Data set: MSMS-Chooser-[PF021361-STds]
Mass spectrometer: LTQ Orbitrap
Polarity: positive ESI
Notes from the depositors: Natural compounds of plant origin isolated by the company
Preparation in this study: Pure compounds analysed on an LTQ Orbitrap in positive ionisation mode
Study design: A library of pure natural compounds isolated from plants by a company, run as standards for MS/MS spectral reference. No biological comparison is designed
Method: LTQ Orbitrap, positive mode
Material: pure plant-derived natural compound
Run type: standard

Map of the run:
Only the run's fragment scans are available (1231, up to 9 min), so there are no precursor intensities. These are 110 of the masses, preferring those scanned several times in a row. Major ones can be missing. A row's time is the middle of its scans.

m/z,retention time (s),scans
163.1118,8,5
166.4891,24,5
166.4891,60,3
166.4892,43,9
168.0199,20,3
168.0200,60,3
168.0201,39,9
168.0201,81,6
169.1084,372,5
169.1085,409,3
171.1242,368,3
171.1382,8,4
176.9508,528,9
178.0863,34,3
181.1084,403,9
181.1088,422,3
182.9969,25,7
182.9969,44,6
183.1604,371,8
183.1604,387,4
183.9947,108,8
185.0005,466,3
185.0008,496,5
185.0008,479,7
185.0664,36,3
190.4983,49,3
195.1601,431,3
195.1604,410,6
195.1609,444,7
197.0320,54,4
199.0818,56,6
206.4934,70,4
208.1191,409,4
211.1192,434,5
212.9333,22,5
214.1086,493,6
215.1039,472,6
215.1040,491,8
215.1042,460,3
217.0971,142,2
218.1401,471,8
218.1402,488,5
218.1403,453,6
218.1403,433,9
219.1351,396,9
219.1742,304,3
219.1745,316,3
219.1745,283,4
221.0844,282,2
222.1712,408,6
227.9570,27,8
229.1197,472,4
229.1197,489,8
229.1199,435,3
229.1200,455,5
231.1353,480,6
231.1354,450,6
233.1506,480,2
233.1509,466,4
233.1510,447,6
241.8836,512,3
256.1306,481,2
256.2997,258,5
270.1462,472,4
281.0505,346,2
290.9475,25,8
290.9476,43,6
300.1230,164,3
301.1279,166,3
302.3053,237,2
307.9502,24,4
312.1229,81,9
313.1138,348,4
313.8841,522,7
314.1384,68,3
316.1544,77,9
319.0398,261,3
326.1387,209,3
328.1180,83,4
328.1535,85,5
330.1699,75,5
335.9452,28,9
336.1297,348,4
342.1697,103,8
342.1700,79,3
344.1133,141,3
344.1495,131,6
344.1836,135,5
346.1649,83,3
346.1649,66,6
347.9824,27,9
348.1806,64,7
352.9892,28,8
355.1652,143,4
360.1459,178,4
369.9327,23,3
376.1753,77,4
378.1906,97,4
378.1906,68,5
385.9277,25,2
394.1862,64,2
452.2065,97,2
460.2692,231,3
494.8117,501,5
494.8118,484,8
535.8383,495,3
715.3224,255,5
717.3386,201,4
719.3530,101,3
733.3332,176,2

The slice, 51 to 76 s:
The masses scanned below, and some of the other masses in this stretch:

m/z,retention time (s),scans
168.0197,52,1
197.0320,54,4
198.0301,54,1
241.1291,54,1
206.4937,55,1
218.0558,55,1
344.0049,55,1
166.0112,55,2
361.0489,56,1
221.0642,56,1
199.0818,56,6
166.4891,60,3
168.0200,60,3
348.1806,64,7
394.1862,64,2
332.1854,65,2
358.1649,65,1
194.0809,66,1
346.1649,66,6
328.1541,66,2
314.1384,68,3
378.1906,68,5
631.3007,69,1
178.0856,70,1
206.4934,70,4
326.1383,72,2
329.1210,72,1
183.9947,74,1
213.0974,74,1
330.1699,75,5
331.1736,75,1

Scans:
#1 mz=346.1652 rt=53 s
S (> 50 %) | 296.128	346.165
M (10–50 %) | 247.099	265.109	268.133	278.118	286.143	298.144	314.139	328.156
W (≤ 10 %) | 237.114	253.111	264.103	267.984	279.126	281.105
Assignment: Composition C19H24NO5+; not identified further. Estimated probability 0.99.
Peaks:
- 346.165 C19H24NO5+ (precursor)
- 328.156 C19H22NO4+
- 314.139 C18H20NO4+
- 298.144 C18H20NO3+
- 296.128 C18H18NO3+
- 286.143 C17H20NO3+
- 278.118 C18H16NO2+
- 268.133 C17H18NO2+
- 265.109 C14H17O5+
- 264.103 C17H14NO2+
- 237.114 C13H17O4+

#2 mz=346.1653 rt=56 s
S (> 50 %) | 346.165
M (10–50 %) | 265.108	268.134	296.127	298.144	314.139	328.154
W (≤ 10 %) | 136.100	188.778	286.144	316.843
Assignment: Composition C19H24NO5+; not identified further. Estimated probability 0.99.
Peaks:
- 346.165 C19H24NO5+ (precursor)
- 328.154 C19H22NO4+
- 314.139 C18H20NO4+
- 298.144 C18H20NO3+
- 296.127 C18H18NO3+
- 286.144 C17H20NO3+
- 268.134 C17H18NO2+
- 265.108 C14H17O5+

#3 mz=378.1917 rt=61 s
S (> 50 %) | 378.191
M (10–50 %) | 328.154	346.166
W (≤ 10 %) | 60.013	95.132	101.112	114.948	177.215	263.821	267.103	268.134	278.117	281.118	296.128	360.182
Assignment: Best ion formula, uncertain: C20H28NO6+. Estimated probability 0.76.
Chance of each structure for C20H27NO6 [M+H]+:
- COC1CC2(O)C3CC4C5(O)CCC(OC)C4(C3NC5)C3C(=O)C(=O)C1C32 0.17
- COC1CC2(O)C3CC4C5(O)CCC(OC)C4(C4=C(O)C(=O)C1C42)C3NC5 0.15
- something else 0.68
Peaks:
- 378.191 C20H28NO6+ (precursor)
- 360.182 C20H26NO5+
- 346.166 C19H24NO5+
- 328.154 C19H22NO4+
- 296.128 C18H18NO3+
- 281.118 C18H17O3+
- 278.117 C18H16NO2+
- 268.134 C17H18NO2+
- 267.103 C17H15O3+

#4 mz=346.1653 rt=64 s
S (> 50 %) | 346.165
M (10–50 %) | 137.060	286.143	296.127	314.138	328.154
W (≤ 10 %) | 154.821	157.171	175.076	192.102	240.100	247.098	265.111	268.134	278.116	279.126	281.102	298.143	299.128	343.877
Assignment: Composition C19H24NO5+; not identified further. Estimated probability 0.99.
Peaks:
- 346.165 C19H24NO5+ (precursor)
- 328.154 C19H22NO4+
- 314.138 C18H20NO4+
- 299.128 C18H19O4+
- 298.143 C18H20NO3+
- 296.127 C18H18NO3+
- 286.143 C17H20NO3+
- 278.116 C18H16NO2+
- 268.134 C17H18NO2+
- 247.098 C14H15O4+
- 192.102 C11H14NO2+
- 175.076 C11H11O2+
- 137.060 C8H9O2+

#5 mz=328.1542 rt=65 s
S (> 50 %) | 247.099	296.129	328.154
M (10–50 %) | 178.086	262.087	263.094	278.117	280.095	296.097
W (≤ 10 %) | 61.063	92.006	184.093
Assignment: C19H22NO4+; most likely C19H21NO4 as [M+H]+. No structure assigned. Estimated probability 0.78.
Peaks:
- 328.154 C19H22NO4+ (precursor)
- 296.129 C18H18NO3+
- 280.095 C17H14NO3+
- 278.117 C18H16NO2+
- 262.087 C17H12NO2+
- 178.086 C10H12NO2+

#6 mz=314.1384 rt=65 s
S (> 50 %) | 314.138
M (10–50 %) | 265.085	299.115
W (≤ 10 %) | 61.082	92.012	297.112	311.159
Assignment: Best ion formula, uncertain: C18H20NO4+. Estimated probability 0.65.
Peaks:
- 314.138 C18H20NO4+ (precursor)
- 297.112 C18H17O4+
- 265.085 C17H13O3+

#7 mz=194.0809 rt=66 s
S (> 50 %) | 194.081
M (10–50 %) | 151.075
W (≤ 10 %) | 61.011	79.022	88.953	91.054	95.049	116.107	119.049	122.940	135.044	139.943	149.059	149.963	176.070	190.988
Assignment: Best ion formula, uncertain: C10H12NO3+. Estimated probability 0.79.
Peaks:
- 194.081 C10H12NO3+ (precursor)
- 176.070 C10H10NO2+
- 151.075 C9H11O2+
- 149.059 C9H9O2+
- 135.044 C8H7O2+
- 119.049 C8H7O+
- 95.049 C6H7O+
- 91.054 C7H7+

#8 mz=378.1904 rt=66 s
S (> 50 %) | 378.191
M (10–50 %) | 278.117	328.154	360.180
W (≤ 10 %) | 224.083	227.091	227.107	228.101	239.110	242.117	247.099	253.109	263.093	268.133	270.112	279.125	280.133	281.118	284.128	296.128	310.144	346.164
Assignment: C20H28NO6+; most likely C20H27NO6 as [M+H]+. No structure assigned. Estimated probability 0.97.
Peaks:
- 378.191 C20H28NO6+ (precursor)
- 360.180 C20H26NO5+
- 346.164 C19H24NO5+
- 328.154 C19H22NO4+
- 310.144 C19H20NO3+
- 296.128 C18H18NO3+
- 284.128 C17H18NO3+
- 281.118 C18H17O3+
- 280.133 C18H18NO2+
- 278.117 C18H16NO2+
- 268.133 C17H18NO2+
- 263.093 C14H15O5+
- 253.109 C13H17O5+
- 247.099 C14H15O4+
- 242.117 C15H16NO2+
- 228.101 C14H14NO2+
- 227.107 C15H15O2+
- 227.091 C11H15O5+

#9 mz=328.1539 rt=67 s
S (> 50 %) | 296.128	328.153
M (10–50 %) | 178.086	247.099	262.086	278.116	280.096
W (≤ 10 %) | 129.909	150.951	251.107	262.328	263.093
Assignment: C19H22NO4+; most likely C19H21NO4 as [M+H]+. No structure assigned. Estimated probability 0.78.
Peaks:
- 328.153 C19H22NO4+ (precursor)
- 296.128 C18H18NO3+
- 280.096 C17H14NO3+
- 278.116 C18H16NO2+
- 262.086 C17H12NO2+
- 251.107 C17H15O2+
- 178.086 C10H12NO2+

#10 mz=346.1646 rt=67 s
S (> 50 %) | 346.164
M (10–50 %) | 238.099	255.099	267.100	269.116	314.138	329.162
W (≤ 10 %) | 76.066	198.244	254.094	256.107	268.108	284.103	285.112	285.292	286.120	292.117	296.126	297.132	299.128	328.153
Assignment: C19H24NO5+; most likely C19H23NO5 as [M+H]+. No structure assigned. Estimated probability 0.83.
Peaks:
- 346.164 C19H24NO5+ (precursor)
- 328.153 C19H22NO4+
- 314.138 C18H20NO4+
- 299.128 C18H19O4+
- 296.126 C18H18NO3+
- 292.117 C15H18NO5+
- 285.112 C17H17O4+
- 269.116 C17H17O3+
- 267.100 C17H15O3+
- 255.099 C16H15O3+

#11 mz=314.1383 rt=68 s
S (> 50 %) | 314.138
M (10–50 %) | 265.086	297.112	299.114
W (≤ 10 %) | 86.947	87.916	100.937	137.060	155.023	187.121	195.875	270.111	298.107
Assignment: C18H20NO4+; most likely C18H19NO4 as [M+H]+. No structure assigned. Estimated probability 0.80.
Peaks:
- 314.138 C18H20NO4+ (precursor)
- 298.107 C17H16NO4+
- 297.112 C18H17O4+
- 270.111 C16H16NO3+
- 265.086 C17H13O3+
- 137.060 C8H9O2+

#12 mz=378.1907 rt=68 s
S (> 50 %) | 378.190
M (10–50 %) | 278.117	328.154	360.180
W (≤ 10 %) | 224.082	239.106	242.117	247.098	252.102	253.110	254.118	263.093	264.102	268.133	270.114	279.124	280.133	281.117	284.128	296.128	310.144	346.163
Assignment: C20H28NO6+; most likely C20H27NO6 as [M+H]+. No structure assigned. Estimated probability 0.99.
Peaks:
- 378.190 C20H28NO6+ (precursor)
- 360.180 C20H26NO5+
- 346.163 C19H24NO5+
- 328.154 C19H22NO4+
- 310.144 C19H20NO3+
- 296.128 C18H18NO3+
- 284.128 C17H18NO3+
- 281.117 C18H17O3+
- 280.133 C18H18NO2+
- 279.124 C15H19O5+
- 278.117 C18H16NO2+
- 268.133 C17H18NO2+
- 264.102 C17H14NO2+
- 263.093 C14H15O5+
- 247.098 C14H15O4+
- 242.117 C15H16NO2+

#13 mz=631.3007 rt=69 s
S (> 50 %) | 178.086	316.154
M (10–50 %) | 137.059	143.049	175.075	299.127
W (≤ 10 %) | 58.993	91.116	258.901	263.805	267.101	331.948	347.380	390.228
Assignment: C36H43N2O8+; most likely C18H21NO4 as [2M+H]+. No structure assigned. This ion alone may not settle the call. Estimated probability 0.85.
Peaks:
- 316.154 C18H22NO4+
- 267.101 C17H15O3+
- 178.086 C10H12NO2+
- 175.075 C11H11O2+
- 143.049 C10H7O+
- 137.059 C8H9O2+

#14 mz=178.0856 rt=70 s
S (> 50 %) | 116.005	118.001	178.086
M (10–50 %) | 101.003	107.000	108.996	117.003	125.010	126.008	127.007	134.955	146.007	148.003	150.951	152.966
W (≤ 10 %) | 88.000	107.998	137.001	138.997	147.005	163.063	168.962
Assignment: Best ion formula, uncertain: C10H12NO2+. Some main peaks are unassigned, so the spectrum may be mixed.

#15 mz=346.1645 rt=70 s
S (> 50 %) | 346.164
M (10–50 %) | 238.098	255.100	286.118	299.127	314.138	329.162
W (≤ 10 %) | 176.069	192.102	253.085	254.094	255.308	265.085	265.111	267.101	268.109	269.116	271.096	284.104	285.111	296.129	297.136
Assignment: C19H24NO5+; most likely C19H23NO5 as [M+H]+. No structure assigned. Estimated probability 0.83.
Peaks:
- 346.164 C19H24NO5+ (precursor)
- 314.138 C18H20NO4+
- 299.127 C18H19O4+
- 296.129 C18H18NO3+
- 285.111 C17H17O4+
- 271.096 C16H15O4+
- 269.116 C17H17O3+
- 267.101 C17H15O3+
- 265.085 C17H13O3+
- 255.100 C16H15O3+
- 253.085 C16H13O3+
- 192.102 C11H14NO2+

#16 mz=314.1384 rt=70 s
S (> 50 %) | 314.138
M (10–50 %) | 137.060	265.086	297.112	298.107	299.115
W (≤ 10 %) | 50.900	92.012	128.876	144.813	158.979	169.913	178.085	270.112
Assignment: C18H20NO4+; most likely C18H19NO4 as [M+H]+. No structure assigned. Estimated probability 0.78.
Peaks:
- 314.138 C18H20NO4+ (precursor)
- 298.107 C17H16NO4+
- 297.112 C18H17O4+
- 270.112 C16H16NO3+
- 265.086 C17H13O3+
- 178.085 C10H12NO2+
- 137.060 C8H9O2+

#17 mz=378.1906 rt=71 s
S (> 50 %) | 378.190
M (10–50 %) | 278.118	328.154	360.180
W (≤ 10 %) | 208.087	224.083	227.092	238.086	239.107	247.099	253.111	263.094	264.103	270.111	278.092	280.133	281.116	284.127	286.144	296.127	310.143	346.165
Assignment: C20H28NO6+; most likely C20H27NO6 as [M+H]+. No structure assigned. Estimated probability 0.98.
Peaks:
- 378.190 C20H28NO6+ (precursor)
- 360.180 C20H26NO5+
- 346.165 C19H24NO5+
- 328.154 C19H22NO4+
- 310.143 C19H20NO3+
- 296.127 C18H18NO3+
- 286.144 C17H20NO3+
- 284.127 C17H18NO3+
- 281.116 C18H17O3+
- 280.133 C18H18NO2+
- 278.118 C18H16NO2+
- 264.103 C17H14NO2+
- 227.092 C11H15O5+

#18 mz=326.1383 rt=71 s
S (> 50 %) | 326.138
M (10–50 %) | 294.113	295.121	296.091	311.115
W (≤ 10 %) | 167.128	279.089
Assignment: Composition C19H20NO4+; not identified further. Estimated probability 0.99.
Peaks:
- 326.138 C19H20NO4+ (precursor)
- 296.091 C17H14NO4+
- 294.113 C18H16NO3+

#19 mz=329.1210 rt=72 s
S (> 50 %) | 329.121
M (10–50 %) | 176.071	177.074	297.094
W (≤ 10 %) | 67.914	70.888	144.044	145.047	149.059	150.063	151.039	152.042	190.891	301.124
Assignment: Composition C18H18NO5+; not identified further. The selected precursor is its M+1 isotope peak.

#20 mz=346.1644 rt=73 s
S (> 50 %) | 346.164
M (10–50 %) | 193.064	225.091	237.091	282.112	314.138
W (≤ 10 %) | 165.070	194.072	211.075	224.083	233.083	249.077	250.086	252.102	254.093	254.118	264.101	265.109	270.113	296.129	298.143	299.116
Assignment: Best ion formula, uncertain: C19H24NO5+. Estimated probability 0.57.
Peaks:
- 346.164 C19H24NO5+ (precursor)
- 314.138 C18H20NO4+
- 298.143 C18H20NO3+
- 296.129 C18H18NO3+
- 282.112 C17H16NO3+
- 270.113 C16H16NO3+
- 265.109 C14H17O5+
- 264.101 C17H14NO2+
- 254.118 C16H16NO2+
- 252.102 C16H14NO2+
- 250.086 C16H12NO2+
- 249.077 C13H13O5+
- 237.091 C16H13O2+
- 233.083 C13H13O4+
- 225.091 C15H13O2+
- 211.075 C14H11O2+
- 165.070 C13H9+

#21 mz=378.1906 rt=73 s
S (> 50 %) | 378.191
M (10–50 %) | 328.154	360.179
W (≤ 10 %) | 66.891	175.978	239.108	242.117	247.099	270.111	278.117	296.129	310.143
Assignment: C20H28NO6+; most likely C20H27NO6 as [M+H]+. No structure assigned. Estimated probability 0.96.
Peaks:
- 378.191 C20H28NO6+ (precursor)
- 360.179 C20H26NO5+
- 328.154 C19H22NO4+
- 310.143 C19H20NO3+
- 296.129 C18H18NO3+
- 278.117 C18H16NO2+
- 242.117 C15H16NO2+

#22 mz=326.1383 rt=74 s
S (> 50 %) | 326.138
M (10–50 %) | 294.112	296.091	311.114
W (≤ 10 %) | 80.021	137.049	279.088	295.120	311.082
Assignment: Composition C19H20NO4+; not identified further. Estimated probability 0.99.
Peaks:
- 326.138 C19H20NO4+ (precursor)
- 296.091 C17H14NO4+
- 294.112 C18H16NO3+

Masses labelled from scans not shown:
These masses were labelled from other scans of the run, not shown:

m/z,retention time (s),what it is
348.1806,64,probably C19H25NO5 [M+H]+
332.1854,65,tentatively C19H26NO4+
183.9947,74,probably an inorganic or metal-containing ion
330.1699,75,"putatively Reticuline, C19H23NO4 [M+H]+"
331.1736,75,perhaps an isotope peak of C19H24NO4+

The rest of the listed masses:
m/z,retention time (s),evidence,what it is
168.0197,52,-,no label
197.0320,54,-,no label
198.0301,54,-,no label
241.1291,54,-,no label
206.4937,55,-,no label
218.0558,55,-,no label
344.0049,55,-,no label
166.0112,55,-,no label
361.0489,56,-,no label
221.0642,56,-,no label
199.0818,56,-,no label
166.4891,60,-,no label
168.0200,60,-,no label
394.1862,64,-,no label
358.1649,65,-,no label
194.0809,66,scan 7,tentatively C10H12NO3+
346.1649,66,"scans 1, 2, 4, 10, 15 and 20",probably C19H23NO5 [M+H]+
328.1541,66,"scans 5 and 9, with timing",probably [M+H-H2O]+ of the molecule that gives 346.1649 (C19H23NO5)
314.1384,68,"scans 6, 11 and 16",probably C18H19NO4 [M+H]+
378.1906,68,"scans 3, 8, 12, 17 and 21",probably C20H27NO6 [M+H]+
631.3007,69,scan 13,probably C18H21NO4 [2M+H]+
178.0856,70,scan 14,tentatively C10H12NO2+ (the spectrum may be mixed)
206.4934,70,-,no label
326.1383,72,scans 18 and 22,C19H20NO4+
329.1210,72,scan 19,perhaps an isotope peak of C18H18NO5+
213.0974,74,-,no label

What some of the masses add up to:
- At 66 s, 2 masses probably come from one molecule, C19H23NO5: 346.1649 [M+H]+ and 328.1541 [M+H-H2O]+.